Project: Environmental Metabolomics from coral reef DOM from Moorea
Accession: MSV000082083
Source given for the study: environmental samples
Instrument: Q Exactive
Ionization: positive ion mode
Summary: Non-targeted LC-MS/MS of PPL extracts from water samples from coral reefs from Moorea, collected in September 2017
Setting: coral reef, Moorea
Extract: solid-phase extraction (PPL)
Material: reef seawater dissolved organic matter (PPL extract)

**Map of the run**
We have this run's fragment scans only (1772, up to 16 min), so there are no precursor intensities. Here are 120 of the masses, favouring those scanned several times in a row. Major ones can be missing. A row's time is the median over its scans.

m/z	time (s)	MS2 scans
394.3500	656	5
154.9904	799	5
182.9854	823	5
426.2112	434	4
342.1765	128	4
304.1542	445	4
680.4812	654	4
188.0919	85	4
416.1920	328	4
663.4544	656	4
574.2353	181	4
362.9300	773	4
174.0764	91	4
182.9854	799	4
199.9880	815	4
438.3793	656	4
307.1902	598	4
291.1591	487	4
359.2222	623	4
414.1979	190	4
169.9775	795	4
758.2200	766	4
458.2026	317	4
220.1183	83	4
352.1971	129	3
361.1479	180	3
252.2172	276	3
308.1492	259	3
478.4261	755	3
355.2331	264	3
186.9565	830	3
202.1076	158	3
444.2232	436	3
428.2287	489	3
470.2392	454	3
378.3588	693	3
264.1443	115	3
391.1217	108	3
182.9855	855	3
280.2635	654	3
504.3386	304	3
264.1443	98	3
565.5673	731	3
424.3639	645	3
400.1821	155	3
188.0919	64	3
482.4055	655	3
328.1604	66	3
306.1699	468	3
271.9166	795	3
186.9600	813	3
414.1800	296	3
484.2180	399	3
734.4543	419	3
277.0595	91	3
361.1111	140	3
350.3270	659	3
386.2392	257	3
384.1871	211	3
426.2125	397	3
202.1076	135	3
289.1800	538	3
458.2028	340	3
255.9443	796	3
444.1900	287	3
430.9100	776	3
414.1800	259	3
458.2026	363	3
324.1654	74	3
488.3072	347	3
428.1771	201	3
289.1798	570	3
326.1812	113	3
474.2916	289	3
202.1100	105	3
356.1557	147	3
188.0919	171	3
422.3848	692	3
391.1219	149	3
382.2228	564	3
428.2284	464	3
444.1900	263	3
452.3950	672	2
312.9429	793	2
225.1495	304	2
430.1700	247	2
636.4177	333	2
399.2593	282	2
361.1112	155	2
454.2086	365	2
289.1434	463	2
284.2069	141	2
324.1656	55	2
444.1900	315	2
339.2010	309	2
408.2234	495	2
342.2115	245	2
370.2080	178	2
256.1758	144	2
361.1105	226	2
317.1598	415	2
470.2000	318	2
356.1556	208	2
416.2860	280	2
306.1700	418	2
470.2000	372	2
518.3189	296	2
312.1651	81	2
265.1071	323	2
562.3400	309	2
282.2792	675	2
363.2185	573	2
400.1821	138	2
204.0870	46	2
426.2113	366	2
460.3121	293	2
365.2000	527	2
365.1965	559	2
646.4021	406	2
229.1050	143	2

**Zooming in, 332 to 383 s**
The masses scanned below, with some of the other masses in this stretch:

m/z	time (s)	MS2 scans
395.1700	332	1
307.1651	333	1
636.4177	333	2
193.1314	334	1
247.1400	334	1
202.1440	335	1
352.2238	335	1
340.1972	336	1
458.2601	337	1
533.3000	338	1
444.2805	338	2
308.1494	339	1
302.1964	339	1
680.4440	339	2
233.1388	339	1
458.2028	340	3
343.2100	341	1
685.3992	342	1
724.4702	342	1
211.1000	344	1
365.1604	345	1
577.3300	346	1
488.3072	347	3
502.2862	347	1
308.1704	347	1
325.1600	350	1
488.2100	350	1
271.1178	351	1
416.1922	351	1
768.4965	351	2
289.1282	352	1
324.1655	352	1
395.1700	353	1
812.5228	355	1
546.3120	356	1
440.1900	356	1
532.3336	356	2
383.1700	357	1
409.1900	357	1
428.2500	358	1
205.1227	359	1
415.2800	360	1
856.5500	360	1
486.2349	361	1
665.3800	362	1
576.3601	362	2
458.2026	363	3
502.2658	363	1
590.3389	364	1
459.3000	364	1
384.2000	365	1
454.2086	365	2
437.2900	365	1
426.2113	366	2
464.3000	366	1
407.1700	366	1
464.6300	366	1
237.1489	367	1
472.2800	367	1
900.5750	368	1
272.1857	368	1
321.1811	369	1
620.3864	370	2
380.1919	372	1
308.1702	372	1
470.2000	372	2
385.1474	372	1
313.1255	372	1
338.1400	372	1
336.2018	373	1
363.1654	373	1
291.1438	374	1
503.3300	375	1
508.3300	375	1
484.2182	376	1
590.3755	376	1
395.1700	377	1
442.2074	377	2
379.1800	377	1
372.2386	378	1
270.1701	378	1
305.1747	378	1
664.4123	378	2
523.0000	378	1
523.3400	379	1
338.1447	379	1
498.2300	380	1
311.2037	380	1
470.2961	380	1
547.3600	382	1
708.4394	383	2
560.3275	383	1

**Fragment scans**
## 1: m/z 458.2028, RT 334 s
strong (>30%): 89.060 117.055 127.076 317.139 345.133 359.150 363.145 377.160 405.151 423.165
Ion C21H32NO10+, likely [M+NH4]+ of C21H28O10; structure open. Confidence 0.97.
Peak formulas, by exact mass: 89.060: C4H9O2+ | 117.055: C5H9O3+ | 127.076: C7H11O2+ | 317.139: C18H21O5+ | 345.133: C19H21O6+ | 359.150: C20H23O6+ | 363.145: C19H23O7+ | 377.160: C20H25O7+ | 423.165: C21H27O9+ (H2O + NH3 lost)

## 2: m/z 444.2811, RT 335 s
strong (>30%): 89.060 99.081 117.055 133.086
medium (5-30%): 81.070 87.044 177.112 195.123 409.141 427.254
Ion C19H42NO10+, likely [M+NH4]+ of C19H38O10; structure open. Confidence 0.96.
Peak formulas, by exact mass: 81.070: C6H9+ | 87.044: C4H7O2+ | 89.060: C4H9O2+ | 99.081: C6H11O+ | 117.055: C5H9O3+ | 133.086: C6H13O3+ | 177.112: C8H17O4+ | 195.123: C8H19O5+ | 427.254: C19H39O10+ (NH3 lost)

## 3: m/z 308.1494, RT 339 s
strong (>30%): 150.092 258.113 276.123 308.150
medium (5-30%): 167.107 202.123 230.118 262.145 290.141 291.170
The ion is C16H22NO5+. Confidence 1.00.
Peak formulas, by exact mass: 150.092: C9H12NO+ | 167.107: C10H15O2+ | 202.123: C13H16NO+ | 230.118: C14H16NO2+ (C2H6O3 lost) | 258.113: C15H16NO3+ | 262.145: C15H20NO3+ (CH2O2 lost) | 276.123: C15H18NO4+ (CH4O lost) | 308.150: precursor

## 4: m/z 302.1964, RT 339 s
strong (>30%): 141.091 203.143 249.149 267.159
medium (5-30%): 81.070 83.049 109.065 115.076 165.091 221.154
The ion is C15H28NO5+. Confidence 1.00.
Peak formulas, by exact mass: 81.070: C6H9+ | 83.049: C5H7O+ | 109.065: C7H9O+ | 115.076: C6H11O2+ | 141.091: C8H13O2+ | 165.091: C10H13O2+ | 203.143: C14H19O+ | 221.154: C14H21O2+ | 249.149: C15H21O3+ (2 H2O + NH3 lost) | 267.159: C15H23O4+ (H2O + NH3 lost)

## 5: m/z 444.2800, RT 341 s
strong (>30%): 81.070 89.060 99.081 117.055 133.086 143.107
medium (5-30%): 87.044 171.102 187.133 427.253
Ion C19H42NO10+, likely [M+NH4]+ of C19H38O10; structure open. Confidence 0.98.
Peak formulas, by exact mass: 81.070: C6H9+ | 87.044: C4H7O2+ | 89.060: C4H9O2+ | 99.081: C6H11O+ | 117.055: C5H9O3+ | 133.086: C6H13O3+ | 143.107: C8H15O2+ | 171.102: C9H15O3+ | 187.133: C10H19O3+ | 427.253: C19H39O10+ (NH3 lost)

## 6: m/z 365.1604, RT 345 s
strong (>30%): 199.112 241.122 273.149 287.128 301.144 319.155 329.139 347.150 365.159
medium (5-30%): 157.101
The ion is C19H25O7+. Confidence 1.00.
Peak formulas, by exact mass: 157.101: C12H13+ | 199.112: C14H15O+ | 241.122: C16H17O2+ | 273.149: C17H21O3+ (C2H4O4 lost) | 287.128: C17H19O4+ (C2H6O3 lost) | 301.144: C18H21O4+ (CH2O2 + H2O lost) | 319.155: C18H23O5+ (CH2O2 lost) | 329.139: C19H21O5+ (2 H2O lost) | 347.150: C19H23O6+ (H2O lost) | 365.159: precursor

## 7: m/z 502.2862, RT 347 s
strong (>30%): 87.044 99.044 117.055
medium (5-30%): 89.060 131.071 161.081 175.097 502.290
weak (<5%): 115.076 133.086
Ion C21H44NO12+, likely [M+NH4]+ of C21H40O12; structure open. Confidence 0.97.
Peak formulas, by exact mass: 87.044: C4H7O2+ | 89.060: C4H9O2+ | 99.044: C5H7O2+ | 117.055: C5H9O3+ | 131.071: C6H11O3+ | 161.081: C7H13O4+ | 175.097: C8H15O4+ | 502.290: precursor
Possible structures for C21H40O12 [M+NH4]+ (probability): 0.28 COC(=O)CCOCCOCCOCCOCCOCCOCCOCCOCCC(=O)O | 0.14 COC(=O)CCOCCOCCOCCOCCOCCOCCOCCOCC(=O)OC | 0.06 CC(=O)OCCOCCOCCOCCOCCOCCOCCOCCOCCC(=O)O | 0.52 none of these

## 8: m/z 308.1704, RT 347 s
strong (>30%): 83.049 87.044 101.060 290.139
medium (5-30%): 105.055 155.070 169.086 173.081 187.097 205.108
Ion C13H26NO7+, likely [M+NH4]+ of C13H22O7; structure open. Confidence 0.97.
Peak formulas, by exact mass: 83.049: C5H7O+ | 87.044: C4H7O2+ | 101.060: C5H9O2+ | 105.055: C4H9O3+ | 155.070: C8H11O3+ | 169.086: C9H13O3+ | 173.081: C8H13O4+ | 187.097: C9H15O4+ | 205.108: C9H17O5+

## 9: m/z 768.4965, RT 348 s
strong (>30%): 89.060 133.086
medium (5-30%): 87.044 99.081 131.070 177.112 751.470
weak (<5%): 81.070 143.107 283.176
Ion C34H74NO17+, likely [M+NH4]+ of C34H70O17; structure open. Confidence 0.92. Likely class: Organooxygen compounds.
Peak formulas, by exact mass: 81.070: C6H9+ | 87.044: C4H7O2+ | 89.060: C4H9O2+ | 99.081: C6H11O+ | 131.070: C6H11O3+ | 133.086: C6H13O3+ | 143.107: C8H15O2+ | 177.112: C8H17O4+ | 751.470: C34H71O17+ (NH3 lost)
Possible structures for C34H70O17 [M+NH4]+ (probability): 0.07 CCC(CO)(COCCOCCOCCOCCOCCOCCOCCO)COCCOCCOCCOCCOCCOCCOCCO (in silico) | 0.04 CCC(COCCOCCOCCOCCO)(COCCOCCOCCOCCOCCO)COCCOCCOCCOCCOCCO (in silico) | 0.89 none of these

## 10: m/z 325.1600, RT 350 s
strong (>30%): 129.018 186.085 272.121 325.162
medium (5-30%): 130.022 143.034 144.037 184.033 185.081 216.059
Unassigned.

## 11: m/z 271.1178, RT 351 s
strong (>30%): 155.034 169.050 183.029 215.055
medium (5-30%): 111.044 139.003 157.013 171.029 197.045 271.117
The ion is C13H19O6+. Confidence 0.91.
Peak formulas, by exact mass: 111.044: C6H7O2+ | 155.034: C7H7O4+ | 157.013: C6H5O5+ | 169.050: C8H9O4+ | 171.029: C7H7O5+ | 183.029: C8H7O5+ (C5H12O lost) | 197.045: C9H9O5+ (C4H10O lost) | 215.055: C9H11O6+ (C4H8 lost) | 271.117: precursor

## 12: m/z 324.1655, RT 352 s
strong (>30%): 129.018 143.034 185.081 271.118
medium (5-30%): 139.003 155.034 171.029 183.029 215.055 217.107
Ion C13H26NO8+, likely [M+NH4]+ of C13H22O8; structure open. Confidence 0.97. Likely class: Carboxylic acids and derivatives.
Peak formulas, by exact mass: 129.018: C5H5O4+ | 143.034: C6H7O4+ | 155.034: C7H7O4+ | 171.029: C7H7O5+ | 217.107: C10H17O5+ | 271.118: C13H19O6+ (2 H2O + NH3 lost)

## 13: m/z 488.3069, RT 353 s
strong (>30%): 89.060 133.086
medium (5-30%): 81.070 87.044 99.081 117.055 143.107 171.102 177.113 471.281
Ion C21H46NO11+, likely [M+NH4]+ of C21H42O11; structure open. Confidence 0.95.
Peak formulas, by exact mass: 81.070: C6H9+ | 87.044: C4H7O2+ | 89.060: C4H9O2+ | 99.081: C6H11O+ | 117.055: C5H9O3+ | 133.086: C6H13O3+ | 143.107: C8H15O2+ | 171.102: C9H15O3+ | 177.113: C8H17O4+ | 471.281: C21H43O11+ (NH3 lost)

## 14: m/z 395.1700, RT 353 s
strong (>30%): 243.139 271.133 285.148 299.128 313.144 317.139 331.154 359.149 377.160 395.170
The ion is C20H27O8+. Confidence 1.00.
Peak formulas, by exact mass: 243.139: C16H19O2+ | 271.133: C17H19O3+ | 285.148: C18H21O3+ | 299.128: C18H19O4+ | 313.144: C19H21O4+ | 317.139: C18H21O5+ (C2H6O3 lost) | 331.154: C19H23O5+ (CH2O2 + H2O lost) | 359.149: C20H23O6+ (2 H2O lost) | 377.160: C20H25O7+ (H2O lost) | 395.170: precursor

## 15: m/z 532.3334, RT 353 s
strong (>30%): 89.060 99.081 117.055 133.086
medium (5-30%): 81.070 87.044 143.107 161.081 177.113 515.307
Ion C23H50NO12+, likely [M+NH4]+ of C23H46O12; structure open. Confidence 0.99.
Peak formulas, by exact mass: 81.070: C6H9+ | 87.044: C4H7O2+ | 89.060: C4H9O2+ | 99.081: C6H11O+ | 117.055: C5H9O3+ | 133.086: C6H13O3+ | 143.107: C8H15O2+ | 161.081: C7H13O4+ | 177.113: C8H17O4+ | 515.307: C23H47O12+ (NH3 lost)

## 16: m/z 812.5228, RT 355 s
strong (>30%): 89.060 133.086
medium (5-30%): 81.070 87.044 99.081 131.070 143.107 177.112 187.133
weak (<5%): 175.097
Ion C36H78NO18+, likely [M+NH4]+ of C36H74O18; structure open. Confidence 0.91. Likely class: Organooxygen compounds.
Peak formulas, by exact mass: 81.070: C6H9+ | 87.044: C4H7O2+ | 89.060: C4H9O2+ | 99.081: C6H11O+ | 131.070: C6H11O3+ | 133.086: C6H13O3+ | 143.107: C8H15O2+ | 177.112: C8H17O4+ | 187.133: C10H19O3+

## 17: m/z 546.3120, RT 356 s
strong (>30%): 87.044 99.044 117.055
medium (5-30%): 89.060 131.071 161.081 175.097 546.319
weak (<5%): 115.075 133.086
Ion C23H48NO13+, likely [M+NH4]+ of C23H44O13; structure open. Confidence 0.99. Likely class: Carboxylic acids and derivatives.
Peak formulas, by exact mass: 87.044: C4H7O2+ | 89.060: C4H9O2+ | 99.044: C5H7O2+ | 117.055: C5H9O3+ | 131.071: C6H11O3+ | 133.086: C6H13O3+ | 161.081: C7H13O4+ | 175.097: C8H15O4+
Possible structures for C23H44O13 [M+NH4]+ (probability): 0.18 COC(=O)CCOCCOCCOCCOCCOCCOCCOCCOCCOCCC(=O)O | 0.06 COC(=O)CCOCCOCCOCCOCCOCCOCCOCCOCCOCC(=O)OC | 0.76 none of these

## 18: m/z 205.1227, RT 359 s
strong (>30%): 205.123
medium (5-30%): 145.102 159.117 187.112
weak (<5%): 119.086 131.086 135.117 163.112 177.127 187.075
The ion is C13H17O2+. Confidence 1.00.
Peak formulas, by exact mass: 119.086: C9H11+ (C4H6O2 lost) | 131.086: C10H11+ (C3H6O2 lost) | 135.117: C10H15+ (C3H2O2 lost) | 145.102: C11H13+ (C2H4O2 lost) | 159.117: C12H15+ (CH2O2 lost) | 163.112: C11H15O+ (C2H2O lost) | 177.127: C12H17O+ (CO lost) | 187.112: C13H15O+ (H2O lost) | 205.123: precursor

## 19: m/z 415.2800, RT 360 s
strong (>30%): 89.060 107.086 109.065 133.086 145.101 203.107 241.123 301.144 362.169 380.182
By mass alone: 145.101 C11H13+, 133.086 C6H13O3+, 109.065 C7H9O+, 107.086 C8H11+, 89.060 C4H9O2+.

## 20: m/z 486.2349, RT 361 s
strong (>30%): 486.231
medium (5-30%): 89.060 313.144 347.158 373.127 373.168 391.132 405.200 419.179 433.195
The ion is C23H36NO10+. Confidence 0.99.
Peak formulas, by exact mass: 89.060: C4H9O2+ | 347.158: C15H25NO8+• | 373.127: C20H21O7+ | 405.200: C18H31NO9+• | 419.179: C18H29NO10+• | 433.195: C19H31NO10+• | 486.231: precursor

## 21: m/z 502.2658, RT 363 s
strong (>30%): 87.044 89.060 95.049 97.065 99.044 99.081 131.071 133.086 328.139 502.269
Tentative formulas, best first: C24H40NO10+, score 0.59. Under C24H40NO10+: fragments: 328.139 C15H22NO7+, 133.086 C6H13O3+, 131.071 C6H11O3+, 99.081 C6H11O+, 99.044 C5H7O2+, 97.065 C6H9O+, 95.049 C6H7O+, 89.060 C4H9O2+, 87.044 C4H7O2+.

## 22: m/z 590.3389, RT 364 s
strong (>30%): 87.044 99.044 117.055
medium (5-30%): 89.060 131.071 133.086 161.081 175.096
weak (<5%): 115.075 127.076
Ion C25H52NO14+, likely [M+NH4]+ of C25H48O14; structure open. Confidence 0.97. Likely class: Carboxylic acids and derivatives.
Peak formulas, by exact mass: 87.044: C4H7O2+ | 89.060: C4H9O2+ | 99.044: C5H7O2+ | 117.055: C5H9O3+ | 131.071: C6H11O3+ | 133.086: C6H13O3+ | 161.081: C7H13O4+ | 175.096: C8H15O4+
Possible structures for C25H48O14 [M+NH4]+ (probability): 0.26 COC(=O)CCOCCOCCOCCOCCOCCOCCOCCOCCOCCOCCC(=O)O | 0.05 CC(=O)OCCOCCOCCOCCOCCOCCOCCOCCOCCOCCOCCC(=O)O | 0.03 COC(=O)CCOCCOCCOCCOCCOCCOCCOCCOCCOCCOCC(=O)OC | 0.66 none of these

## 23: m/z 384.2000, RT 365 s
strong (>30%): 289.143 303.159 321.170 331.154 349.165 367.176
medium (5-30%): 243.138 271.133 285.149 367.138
Ion C19H30NO7+, likely [M+NH4]+ of C19H26O7; structure open. Confidence 0.96.
Peak formulas, by exact mass: 243.138: C16H19O2+ | 271.133: C17H19O3+ | 285.149: C18H21O3+ | 289.143: C17H21O4+ | 303.159: C18H23O4+ | 321.170: C18H25O5+ (CH5NO2 lost) | 331.154: C19H23O5+ (2 H2O + NH3 lost) | 349.165: C19H25O6+ (H2O + NH3 lost) | 367.176: C19H27O7+ (NH3 lost)

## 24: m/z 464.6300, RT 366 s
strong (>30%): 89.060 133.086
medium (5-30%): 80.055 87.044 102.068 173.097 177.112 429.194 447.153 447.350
By mass alone: 133.086 C6H13O3+, 89.060 C4H9O2+, 87.044 C4H7O2+.

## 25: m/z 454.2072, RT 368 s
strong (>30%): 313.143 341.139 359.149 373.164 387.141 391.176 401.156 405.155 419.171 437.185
Ion C22H32NO9+, likely [M+NH4]+ of C22H28O9; structure open. Confidence 0.95.
Peak formulas, by exact mass: 313.143: C19H21O4+ | 341.139: C20H21O5+ | 359.149: C20H23O6+ | 373.164: C21H25O6+ | 391.176: C21H27O7+ (CH5NO2 lost) | 405.155: C21H25O8+ | 419.171: C22H27O8+ (H2O + NH3 lost)

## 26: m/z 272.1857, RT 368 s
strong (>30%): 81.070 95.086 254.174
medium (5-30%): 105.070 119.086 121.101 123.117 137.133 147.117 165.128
The ion is C14H26NO4+. Confidence 0.99.
Peak formulas, by exact mass: 81.070: C6H9+ | 95.086: C7H11+ | 105.070: C8H9+ | 119.086: C9H11+ | 121.101: C9H13+ | 123.117: C9H15+ | 137.133: C10H17+ | 147.117: C11H15+ | 165.128: C11H17O+ | 254.174: C14H24NO3+ (H2O lost)

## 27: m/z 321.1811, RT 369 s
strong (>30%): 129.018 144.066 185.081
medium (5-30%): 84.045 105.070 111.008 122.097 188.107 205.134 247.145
Tentative composition C17H25N2O4+. Another ion of the same compound would help confirm this. Confidence 0.77.
Peak formulas, by exact mass: 84.045: C4H6NO+ | 105.070: C8H9+ | 111.008: C5H3O3+ | 122.097: C8H12N+ | 129.018: C5H5O4+ | 144.066: C6H10NO3+ | 185.081: C9H13O4+ | 188.107: C12H14NO+ | 205.134: C12H17N2O+ | 247.145: C14H19N2O2+ (C3H6O2 lost)

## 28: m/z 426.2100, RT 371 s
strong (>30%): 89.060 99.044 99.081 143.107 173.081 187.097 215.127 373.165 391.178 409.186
The ion is C21H32NO8+. Confidence 1.00.
Peak formulas, by exact mass: 89.060: C4H9O2+ | 99.044: C5H7O2+ | 99.081: C6H11O+ | 143.107: C8H15O2+ | 173.081: C8H13O4+ | 187.097: C9H15O4+ | 215.127: C11H19O4+ | 373.165: C21H25O6+ (2 H2O + NH3 lost) | 409.186: C21H29O8+ (NH3 lost)

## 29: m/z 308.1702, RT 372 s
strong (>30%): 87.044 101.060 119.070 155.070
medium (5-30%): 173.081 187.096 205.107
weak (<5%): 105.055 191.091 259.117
[M+NH4]+ of C13H22O7; best candidate, uncertain: COC(=O)CC(C)OC(=O)CC(C)OC(=O)CC(C)O. Confidence 0.51. Likely class: Carboxylic acids and derivatives.
Peak formulas, by exact mass: 87.044: C4H7O2+ | 101.060: C5H9O2+ | 105.055: C4H9O3+ | 119.070: C5H11O3+ | 155.070: C8H11O3+ | 173.081: C8H13O4+ | 187.096: C9H15O4+ | 191.091: C8H15O5+ | 205.107: C9H17O5+
Possible structures for C13H22O7 [M+NH4]+ (probability): 0.51 COC(=O)CC(C)OC(=O)CC(C)OC(=O)CC(C)O | 0.49 none of these

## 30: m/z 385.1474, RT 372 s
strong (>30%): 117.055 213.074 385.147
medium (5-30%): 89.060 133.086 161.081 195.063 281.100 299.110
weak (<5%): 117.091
[M+Na]+ of C16H26O9; best candidate, uncertain: CC(O)CC(=O)OC(C)CC(=O)OC(C)CC(=O)OC(C)CC(=O)O. Confidence 0.56.
Peak formulas, by exact mass: 89.060: C4H9O2+ | 117.055: C5H9O3+ | 133.086: C6H13O3+ | 161.081: C7H13O4+ | 195.063: C8H12NaO4+ | 213.074: C8H14NaO5+ | 281.100: C12H18NaO6+ | 299.110: C12H20NaO7+ (C4H6O2 lost) | 385.147: precursor
Possible structures for C16H26O9 [M+Na]+ (probability): 0.56 CC(O)CC(=O)OC(C)CC(=O)OC(C)CC(=O)OC(C)CC(=O)O | 0.44 none of these

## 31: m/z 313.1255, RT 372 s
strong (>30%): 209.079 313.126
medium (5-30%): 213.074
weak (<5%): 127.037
Elutes with scan 29, and the two masses fit one molecule, C13H22O7, as [M+NH4]+ there and [M+Na]+ here. [M+Na]+ of C13H22O7; best candidate, uncertain: COC(=O)CC(C)OC(=O)CC(C)OC(=O)CC(C)O. Confidence 0.61.
Peak formulas, by exact mass: 127.037: C4H8NaO3+ | 209.079: C9H14NaO4+ | 213.074: C8H14NaO5+ | 313.126: precursor
Possible structures for C13H22O7 [M+Na]+ (probability): 0.61 COC(=O)CC(C)OC(=O)CC(C)OC(=O)CC(C)O | 0.39 none of these

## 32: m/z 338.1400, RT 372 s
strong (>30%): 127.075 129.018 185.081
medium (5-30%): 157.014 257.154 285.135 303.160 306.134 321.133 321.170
Tentative composition C15H25NNaO4S+. Another ion of the same compound would help confirm this. Confidence 0.73.
Peak formulas, by exact mass: 127.075: C7H11O2+ | 129.018: C5H5O4+ | 185.081: C9H13O4+

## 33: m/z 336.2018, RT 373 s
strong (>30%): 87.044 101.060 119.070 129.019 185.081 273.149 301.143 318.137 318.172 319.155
Tentative composition C15H30NO7+. Another ion of the same compound would help confirm this.

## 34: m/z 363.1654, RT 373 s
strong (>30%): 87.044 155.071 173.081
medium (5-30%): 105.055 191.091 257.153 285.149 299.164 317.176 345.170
Comes out with scan 30, and the two masses fit one molecule, C16H26O9, as [M+Na]+ there and [M+H]+ here. That would make the ion C16H27O9+.
Peak formulas, by exact mass: 87.044: C4H7O2+ | 105.055: C4H9O3+ | 155.071: C8H11O3+ | 173.081: C8H13O4+ | 191.091: C8H15O5+
Possible structures for C16H26O9 [M+H]+ (probability): 0.50 CC(O)CC(=O)OC(C)CC(=O)OC(C)CC(=O)OC(C)CC(=O)O | 0.50 none of these

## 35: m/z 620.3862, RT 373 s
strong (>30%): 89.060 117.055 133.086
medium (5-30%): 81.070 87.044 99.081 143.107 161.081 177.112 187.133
Ion C27H58NO14+, likely [M+NH4]+ of C27H54O14; structure open. Confidence 0.99.
Peak formulas, by exact mass: 81.070: C6H9+ | 87.044: C4H7O2+ | 89.060: C4H9O2+ | 99.081: C6H11O+ | 117.055: C5H9O3+ | 133.086: C6H13O3+ | 143.107: C8H15O2+ | 161.081: C7H13O4+ | 177.112: C8H17O4+ | 187.133: C10H19O3+

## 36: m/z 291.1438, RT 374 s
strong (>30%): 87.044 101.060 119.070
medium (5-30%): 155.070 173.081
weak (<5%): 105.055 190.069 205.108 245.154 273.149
Comes out with scan 29, and the two masses fit one molecule, C13H22O7, as [M+NH4]+ there and [M+H]+ here. That would make the ion C13H23O7+.
Peak formulas, by exact mass: 87.044: C4H7O2+ | 101.060: C5H9O2+ | 105.055: C4H9O3+ | 119.070: C5H11O3+ | 155.070: C8H11O3+ | 173.081: C8H13O4+

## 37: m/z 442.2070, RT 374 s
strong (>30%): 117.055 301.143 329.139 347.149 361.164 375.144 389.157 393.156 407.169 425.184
Ion C21H32NO9+, likely [M+NH4]+ of C21H28O9; structure open. Confidence 0.95.
Peak formulas, by exact mass: 117.055: C5H9O3+ | 301.143: C18H21O4+ | 329.139: C19H21O5+ | 347.149: C19H23O6+ | 361.164: C20H25O6+ | 375.144: C20H23O7+ | 393.156: C20H25O8+ | 407.169: C21H27O8+ (H2O + NH3 lost)

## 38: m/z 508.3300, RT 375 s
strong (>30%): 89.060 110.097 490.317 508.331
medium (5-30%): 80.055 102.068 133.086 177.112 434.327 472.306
By mass alone: 133.086 C6H13O3+, 110.097 C7H12N+, 89.060 C4H9O2+.

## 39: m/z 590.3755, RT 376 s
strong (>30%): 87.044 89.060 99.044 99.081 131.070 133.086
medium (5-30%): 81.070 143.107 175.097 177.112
Ion C26H56NO13+, likely [M+NH4]+ of C26H52O13; structure open. Confidence 0.99.
Peak formulas, by exact mass: 81.070: C6H9+ | 87.044: C4H7O2+ | 89.060: C4H9O2+ | 99.044: C5H7O2+ | 99.081: C6H11O+ | 131.070: C6H11O3+ | 133.086: C6H13O3+ | 143.107: C8H15O2+ | 175.097: C8H15O4+ | 177.112: C8H17O4+

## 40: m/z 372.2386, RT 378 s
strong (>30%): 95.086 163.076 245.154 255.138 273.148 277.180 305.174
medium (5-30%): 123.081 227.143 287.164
Ion C19H34NO6+, likely [M+NH4]+ of C19H30O6; structure open. Confidence 0.97.
Peak formulas, by exact mass: 95.086: C7H11+ | 123.081: C8H11O+ | 163.076: C10H11O2+ | 227.143: C16H19O+ | 245.154: C16H21O2+ | 255.138: C17H19O2+ | 273.148: C17H21O3+ | 277.180: C17H25O3+ | 287.164: C18H23O3+ | 305.174: C18H25O4+

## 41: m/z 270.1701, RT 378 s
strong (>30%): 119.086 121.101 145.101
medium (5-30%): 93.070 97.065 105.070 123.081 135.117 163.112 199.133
The ion is C14H24NO4+. Confidence 1.00.
Peak formulas, by exact mass: 93.070: C7H9+ | 97.065: C6H9O+ | 105.070: C8H9+ | 119.086: C9H11+ | 121.101: C9H13+ | 123.081: C8H11O+ | 135.117: C10H15+ | 145.101: C11H13+ | 163.112: C11H15O+ | 199.133: C11H19O3+ (C3H5NO lost)

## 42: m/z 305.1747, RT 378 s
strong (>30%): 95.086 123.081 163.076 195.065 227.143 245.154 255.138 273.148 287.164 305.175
The ion is C18H25O4+. Confidence 0.99.
Peak formulas, by exact mass: 95.086: C7H11+ | 123.081: C8H11O+ | 163.076: C10H11O2+ | 195.065: C10H11O4+ | 227.143: C16H19O+ (C2H6O3 lost) | 245.154: C16H21O2+ (C2H4O2 lost) | 255.138: C17H19O2+ | 273.148: C17H21O3+ (CH4O lost) | 287.164: C18H23O3+ (H2O lost) | 305.175: precursor

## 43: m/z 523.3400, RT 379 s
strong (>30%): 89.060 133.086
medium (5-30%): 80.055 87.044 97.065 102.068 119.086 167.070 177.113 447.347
By mass alone: 133.086 C6H13O3+, 119.086 C9H11+, 97.065 C6H9O+, 89.060 C4H9O2+, 87.044 C4H7O2+.

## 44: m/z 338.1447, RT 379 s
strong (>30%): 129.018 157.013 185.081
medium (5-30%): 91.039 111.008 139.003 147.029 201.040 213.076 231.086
Ion C13H24NO9+, likely [M+NH4]+ of C13H20O9; structure open. Confidence 0.99. Likely class: Carboxylic acids and derivatives.
Peak formulas, by exact mass: 91.039: C3H7O3+ | 111.008: C5H3O3+ | 129.018: C5H5O4+ | 147.029: C5H7O5+ | 157.013: C6H5O5+ | 185.081: C9H13O4+ | 213.076: C10H13O5+ | 231.086: C10H15O6+

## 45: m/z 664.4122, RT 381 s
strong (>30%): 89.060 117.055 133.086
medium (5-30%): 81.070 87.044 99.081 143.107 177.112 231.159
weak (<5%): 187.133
Ion C29H62NO15+, likely [M+NH4]+ of C29H58O15; structure open. Confidence 0.91.
Peak formulas, by exact mass: 81.070: C6H9+ | 87.044: C4H7O2+ | 89.060: C4H9O2+ | 99.081: C6H11O+ | 117.055: C5H9O3+ | 133.086: C6H13O3+ | 143.107: C8H15O2+ | 177.112: C8H17O4+ | 187.133: C10H19O3+ | 231.159: C12H23O4+

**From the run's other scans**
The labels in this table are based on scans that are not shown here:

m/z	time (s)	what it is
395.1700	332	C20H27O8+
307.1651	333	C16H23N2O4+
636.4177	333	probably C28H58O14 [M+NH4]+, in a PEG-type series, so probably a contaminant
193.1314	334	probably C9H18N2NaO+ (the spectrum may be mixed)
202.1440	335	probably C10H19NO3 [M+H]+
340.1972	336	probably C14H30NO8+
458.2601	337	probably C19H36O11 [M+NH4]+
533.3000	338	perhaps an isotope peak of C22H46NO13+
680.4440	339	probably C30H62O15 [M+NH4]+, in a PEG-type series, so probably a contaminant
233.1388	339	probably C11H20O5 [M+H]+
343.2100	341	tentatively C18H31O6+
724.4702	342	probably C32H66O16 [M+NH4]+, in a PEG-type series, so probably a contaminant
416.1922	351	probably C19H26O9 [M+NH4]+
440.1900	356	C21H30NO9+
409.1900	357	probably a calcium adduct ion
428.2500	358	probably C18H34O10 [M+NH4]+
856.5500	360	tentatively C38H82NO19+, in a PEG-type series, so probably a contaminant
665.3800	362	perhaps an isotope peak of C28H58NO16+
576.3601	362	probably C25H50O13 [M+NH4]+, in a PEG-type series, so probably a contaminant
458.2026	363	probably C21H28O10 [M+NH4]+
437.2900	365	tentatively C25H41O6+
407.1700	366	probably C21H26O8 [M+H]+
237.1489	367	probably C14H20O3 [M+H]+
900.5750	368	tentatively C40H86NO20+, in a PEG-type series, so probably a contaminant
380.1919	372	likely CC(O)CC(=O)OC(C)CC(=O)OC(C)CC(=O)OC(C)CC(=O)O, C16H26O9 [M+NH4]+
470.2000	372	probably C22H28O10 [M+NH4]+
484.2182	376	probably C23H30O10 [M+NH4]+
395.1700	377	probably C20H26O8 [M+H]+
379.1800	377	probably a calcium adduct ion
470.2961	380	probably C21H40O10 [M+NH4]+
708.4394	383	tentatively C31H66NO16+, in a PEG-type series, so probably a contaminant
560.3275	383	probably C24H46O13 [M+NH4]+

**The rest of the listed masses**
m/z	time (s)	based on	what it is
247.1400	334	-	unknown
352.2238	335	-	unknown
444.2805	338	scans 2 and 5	probably C19H38O10 [M+NH4]+, in a PEG-type series, so probably a contaminant
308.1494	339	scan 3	C16H22NO5+
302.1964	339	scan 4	C15H28NO5+
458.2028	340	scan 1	probably C21H28O10 [M+NH4]+
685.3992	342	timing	probably [M+Na]+ of the molecule that gives 680.4440 (C30H62O15), in a PEG-type series, so probably a contaminant
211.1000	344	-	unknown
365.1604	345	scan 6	C19H25O7+
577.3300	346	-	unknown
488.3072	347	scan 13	probably C21H42O11 [M+NH4]+, in a PEG-type series, so probably a contaminant
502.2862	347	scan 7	probably C21H40O12 [M+NH4]+
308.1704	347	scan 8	probably C13H22O7 [M+NH4]+
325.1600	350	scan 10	unknown
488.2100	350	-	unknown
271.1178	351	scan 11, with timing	probably [M+H-2H2O]+ of the molecule that gives 324.1655 (C13H22O8)
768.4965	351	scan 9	probably C34H70O17 [M+NH4]+, in a PEG-type series, so probably a contaminant
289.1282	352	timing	probably [M+H-H2O]+ of the molecule that gives 324.1655 (C13H22O8)
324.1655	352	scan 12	probably C13H22O8 [M+NH4]+
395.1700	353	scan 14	C20H27O8+
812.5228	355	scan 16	probably C36H74O18 [M+NH4]+, in a PEG-type series, so probably a contaminant
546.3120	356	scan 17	probably C23H44O13 [M+NH4]+
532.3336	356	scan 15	probably C23H46O12 [M+NH4]+, in a PEG-type series, so probably a contaminant
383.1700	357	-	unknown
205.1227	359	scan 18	C13H17O2+
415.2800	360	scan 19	unknown
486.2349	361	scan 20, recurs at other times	C23H36NO10+ (perhaps background, or a peak's tail)
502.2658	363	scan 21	unknown
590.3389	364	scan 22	probably C25H48O14 [M+NH4]+
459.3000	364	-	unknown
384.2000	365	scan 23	probably C19H26O7 [M+NH4]+
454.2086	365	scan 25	probably C22H28O9 [M+NH4]+
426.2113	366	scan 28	C21H32NO8+
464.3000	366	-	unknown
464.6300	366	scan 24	unknown
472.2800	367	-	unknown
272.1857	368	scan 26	C14H26NO4+
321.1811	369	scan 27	tentatively C17H25N2O4+
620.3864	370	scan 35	probably C27H54O14 [M+NH4]+, in a PEG-type series, so probably a contaminant
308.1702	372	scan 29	tentatively COC(=O)CC(C)OC(=O)CC(C)OC(=O)CC(C)O, C13H22O7 [M+NH4]+
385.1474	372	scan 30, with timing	probably [M+Na]+ of the molecule that gives 380.1919 (C16H26O9)
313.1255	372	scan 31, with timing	probably [M+Na]+ of the molecule that gives 308.1702 (tentatively COC(=O)CC(C)OC(=O)CC(C)OC(=O)CC(C)O)
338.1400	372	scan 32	tentatively C15H25NNaO4S+
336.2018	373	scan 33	tentatively C15H30NO7+
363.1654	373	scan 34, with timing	probably [M+H]+ of the molecule that gives 380.1919 (C16H26O9)
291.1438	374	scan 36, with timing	probably [M+H]+ of the molecule that gives 308.1702 (tentatively COC(=O)CC(C)OC(=O)CC(C)OC(=O)CC(C)O)
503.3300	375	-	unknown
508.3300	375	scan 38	unknown
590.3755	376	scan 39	probably C26H52O13 [M+NH4]+, in a PEG-type series, so probably a contaminant
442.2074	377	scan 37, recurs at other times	probably C21H28O9 [M+NH4]+ (perhaps background, or a peak's tail)
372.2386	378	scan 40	probably C19H30O6 [M+NH4]+
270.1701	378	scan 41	C14H24NO4+
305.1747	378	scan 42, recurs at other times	C18H25O4+ (perhaps background, or a peak's tail)
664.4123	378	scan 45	probably C29H58O15 [M+NH4]+, in a PEG-type series, so probably a contaminant
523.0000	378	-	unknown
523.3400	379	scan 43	unknown
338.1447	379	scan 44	probably C13H20O9 [M+NH4]+
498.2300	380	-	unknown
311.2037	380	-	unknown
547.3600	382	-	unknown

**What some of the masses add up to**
- At 339 s, 2 masses probably come from one molecule, C30H62O15, in a PEG-type series, so probably a contaminant: 680.4440 [M+NH4]+ and 685.3992 [M+Na]+.
- At 352 s, 3 masses probably come from one molecule, C13H22O8: 324.1655 [M+NH4]+, 289.1282 [M+H-H2O]+ and 271.1178 [M+H-2H2O]+.
- At 372 s, 3 masses probably come from one molecule, likely CC(O)CC(=O)OC(C)CC(=O)OC(C)CC(=O)OC(C)CC(=O)O (C16H26O9): 380.1919 [M+NH4]+, 363.1654 [M+H]+ and 385.1474 [M+Na]+.
- At 372 s, 3 masses probably come from one molecule, tentatively COC(=O)CC(C)OC(=O)CC(C)OC(=O)CC(C)O (C13H22O7): 308.1702 [M+NH4]+, 291.1438 [M+H]+ and 313.1255 [M+Na]+.